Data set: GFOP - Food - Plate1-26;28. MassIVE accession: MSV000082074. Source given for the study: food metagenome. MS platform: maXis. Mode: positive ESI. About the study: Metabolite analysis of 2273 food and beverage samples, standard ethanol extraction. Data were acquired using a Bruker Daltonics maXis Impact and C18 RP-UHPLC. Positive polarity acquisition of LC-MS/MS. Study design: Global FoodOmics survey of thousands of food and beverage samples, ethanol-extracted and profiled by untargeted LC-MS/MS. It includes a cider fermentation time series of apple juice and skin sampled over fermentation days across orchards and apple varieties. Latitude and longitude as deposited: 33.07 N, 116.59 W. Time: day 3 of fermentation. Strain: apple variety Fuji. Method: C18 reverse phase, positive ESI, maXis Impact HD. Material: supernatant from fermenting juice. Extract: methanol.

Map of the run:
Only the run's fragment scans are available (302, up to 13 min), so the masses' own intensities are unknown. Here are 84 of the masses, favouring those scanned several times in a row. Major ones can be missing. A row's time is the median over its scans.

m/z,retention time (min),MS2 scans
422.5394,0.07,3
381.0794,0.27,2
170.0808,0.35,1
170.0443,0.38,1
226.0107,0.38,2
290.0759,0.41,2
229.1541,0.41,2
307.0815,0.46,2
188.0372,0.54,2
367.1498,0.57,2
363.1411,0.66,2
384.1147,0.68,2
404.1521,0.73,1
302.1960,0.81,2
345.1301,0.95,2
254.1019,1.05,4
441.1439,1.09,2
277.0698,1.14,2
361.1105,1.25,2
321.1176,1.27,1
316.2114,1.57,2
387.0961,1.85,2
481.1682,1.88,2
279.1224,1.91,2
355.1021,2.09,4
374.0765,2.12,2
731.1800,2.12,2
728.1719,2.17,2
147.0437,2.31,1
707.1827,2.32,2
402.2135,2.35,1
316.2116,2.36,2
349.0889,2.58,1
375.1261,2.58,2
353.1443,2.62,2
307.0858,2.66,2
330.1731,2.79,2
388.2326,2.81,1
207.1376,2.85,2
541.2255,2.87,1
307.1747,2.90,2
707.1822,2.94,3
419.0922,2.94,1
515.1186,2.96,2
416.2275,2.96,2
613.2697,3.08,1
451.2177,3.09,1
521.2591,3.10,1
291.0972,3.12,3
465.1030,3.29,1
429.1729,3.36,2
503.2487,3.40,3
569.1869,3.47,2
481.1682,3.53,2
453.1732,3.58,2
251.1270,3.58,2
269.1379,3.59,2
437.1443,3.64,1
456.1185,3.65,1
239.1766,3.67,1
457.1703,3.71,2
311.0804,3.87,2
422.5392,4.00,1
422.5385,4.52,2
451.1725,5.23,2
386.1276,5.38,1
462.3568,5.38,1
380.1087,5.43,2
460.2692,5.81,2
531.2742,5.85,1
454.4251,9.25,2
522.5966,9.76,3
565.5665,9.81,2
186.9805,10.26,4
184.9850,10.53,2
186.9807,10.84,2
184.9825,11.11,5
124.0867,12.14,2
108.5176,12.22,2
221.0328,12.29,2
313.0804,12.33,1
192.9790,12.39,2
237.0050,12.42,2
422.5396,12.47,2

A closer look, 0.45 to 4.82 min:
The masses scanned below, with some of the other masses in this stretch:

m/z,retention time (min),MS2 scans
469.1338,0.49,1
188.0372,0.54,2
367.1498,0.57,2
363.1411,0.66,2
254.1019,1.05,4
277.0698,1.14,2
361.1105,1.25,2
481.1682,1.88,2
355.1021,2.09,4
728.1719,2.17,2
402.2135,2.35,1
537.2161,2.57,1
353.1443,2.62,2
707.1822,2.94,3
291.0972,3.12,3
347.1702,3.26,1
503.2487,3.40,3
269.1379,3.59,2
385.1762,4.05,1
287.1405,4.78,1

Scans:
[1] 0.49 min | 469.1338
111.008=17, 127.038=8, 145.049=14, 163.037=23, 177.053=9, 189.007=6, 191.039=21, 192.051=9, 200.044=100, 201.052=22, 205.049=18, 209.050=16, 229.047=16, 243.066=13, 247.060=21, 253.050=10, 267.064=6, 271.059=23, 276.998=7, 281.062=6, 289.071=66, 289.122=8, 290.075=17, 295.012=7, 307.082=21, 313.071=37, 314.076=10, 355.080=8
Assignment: Likely formula C21H24O12 ([M+H]+, ion C21H25O12+).

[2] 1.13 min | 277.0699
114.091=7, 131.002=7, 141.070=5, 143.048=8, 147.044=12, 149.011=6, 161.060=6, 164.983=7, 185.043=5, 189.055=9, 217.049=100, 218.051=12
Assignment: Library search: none. Formula: undetermined. Mass differences fit C2H4O2 to 217.049. Fragments with one fitting formula: 114.091 C6H12NO+.

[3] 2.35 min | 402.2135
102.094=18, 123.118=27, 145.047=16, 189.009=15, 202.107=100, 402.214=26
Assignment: Likely formula C19H31NO8 ([M+H]+, ion C19H32NO8+). A better scan would help confirm this. Estimated probability 0.72.
Fragment ions: m/z 202.107 C9H16NO4+ | m/z 402.214 C19H32NO8+ precursor
Candidates for C19H31NO8 [M+H]+, with the chance of each: CC1(C)CC(OC(=O)CCC(=O)O)CC(C)(C)N1CCOC(=O)CCC(=O)O (in silico) 0.16 | not listed 0.84

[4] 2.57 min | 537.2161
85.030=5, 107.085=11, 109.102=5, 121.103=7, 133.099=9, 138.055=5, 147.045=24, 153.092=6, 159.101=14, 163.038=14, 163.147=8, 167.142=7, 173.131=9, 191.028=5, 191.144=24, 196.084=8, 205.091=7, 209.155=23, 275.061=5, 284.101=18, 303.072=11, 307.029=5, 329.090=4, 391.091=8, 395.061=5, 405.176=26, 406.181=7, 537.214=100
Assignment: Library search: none. Formula: undetermined. Fragments with one fitting formula: 159.101 C8H15O3+, 138.055 C7H8NO2+, 107.085 C8H11+.

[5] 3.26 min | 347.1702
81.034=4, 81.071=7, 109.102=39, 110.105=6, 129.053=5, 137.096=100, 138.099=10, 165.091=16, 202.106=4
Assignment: Tentative composition C16H27O8+. This ion alone may not settle the call. Estimated probability 0.89.
Fragment ions: m/z 81.034 C5H5O+ | m/z 109.102 C8H13+ | m/z 137.096 C9H13O+ | m/z 165.091 C10H13O2+

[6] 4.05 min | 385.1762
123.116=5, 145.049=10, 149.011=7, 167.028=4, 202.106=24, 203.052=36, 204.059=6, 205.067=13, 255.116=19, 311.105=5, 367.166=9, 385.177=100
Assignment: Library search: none. Formula: undetermined. Mass differences fit H2O to 367.166. Fragments with one fitting formula: 145.049 C6H9O4+.

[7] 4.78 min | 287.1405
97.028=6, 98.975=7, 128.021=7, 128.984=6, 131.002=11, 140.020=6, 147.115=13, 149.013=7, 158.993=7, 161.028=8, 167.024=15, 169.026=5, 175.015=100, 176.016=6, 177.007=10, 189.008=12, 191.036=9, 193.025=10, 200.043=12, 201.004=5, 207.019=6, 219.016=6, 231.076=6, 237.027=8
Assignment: Tentative composition C14H24O4P+. Estimated probability 0.65.
Fragment ions: m/z 175.015 C6H8O4P+
Candidates for C14H23O4P [M+H]+, with the chance of each: dibutyl phenyl phosphate, CCCCOP(=O)(OCCCC)Oc1ccccc1 0.14 | not listed 0.86

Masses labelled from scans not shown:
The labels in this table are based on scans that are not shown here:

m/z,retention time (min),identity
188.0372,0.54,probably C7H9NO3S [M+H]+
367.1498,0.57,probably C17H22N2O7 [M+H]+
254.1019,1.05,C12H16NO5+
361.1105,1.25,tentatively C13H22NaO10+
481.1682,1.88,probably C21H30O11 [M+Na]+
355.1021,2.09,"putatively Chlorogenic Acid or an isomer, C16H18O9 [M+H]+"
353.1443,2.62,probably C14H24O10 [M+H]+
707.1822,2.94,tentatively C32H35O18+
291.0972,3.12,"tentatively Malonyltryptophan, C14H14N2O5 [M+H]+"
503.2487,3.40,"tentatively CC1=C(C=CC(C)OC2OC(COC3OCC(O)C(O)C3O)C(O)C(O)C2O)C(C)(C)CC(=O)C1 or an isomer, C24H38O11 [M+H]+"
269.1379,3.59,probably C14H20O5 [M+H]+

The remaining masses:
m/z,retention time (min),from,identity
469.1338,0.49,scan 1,probably C21H24O12 [M+H]+
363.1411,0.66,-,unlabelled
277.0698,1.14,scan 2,unlabelled
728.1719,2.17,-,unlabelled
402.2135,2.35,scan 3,probably C19H31NO8 [M+H]+
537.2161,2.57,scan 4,unlabelled
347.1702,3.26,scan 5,tentatively C16H27O8+
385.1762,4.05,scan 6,unlabelled
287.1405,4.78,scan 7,tentatively C14H24O4P+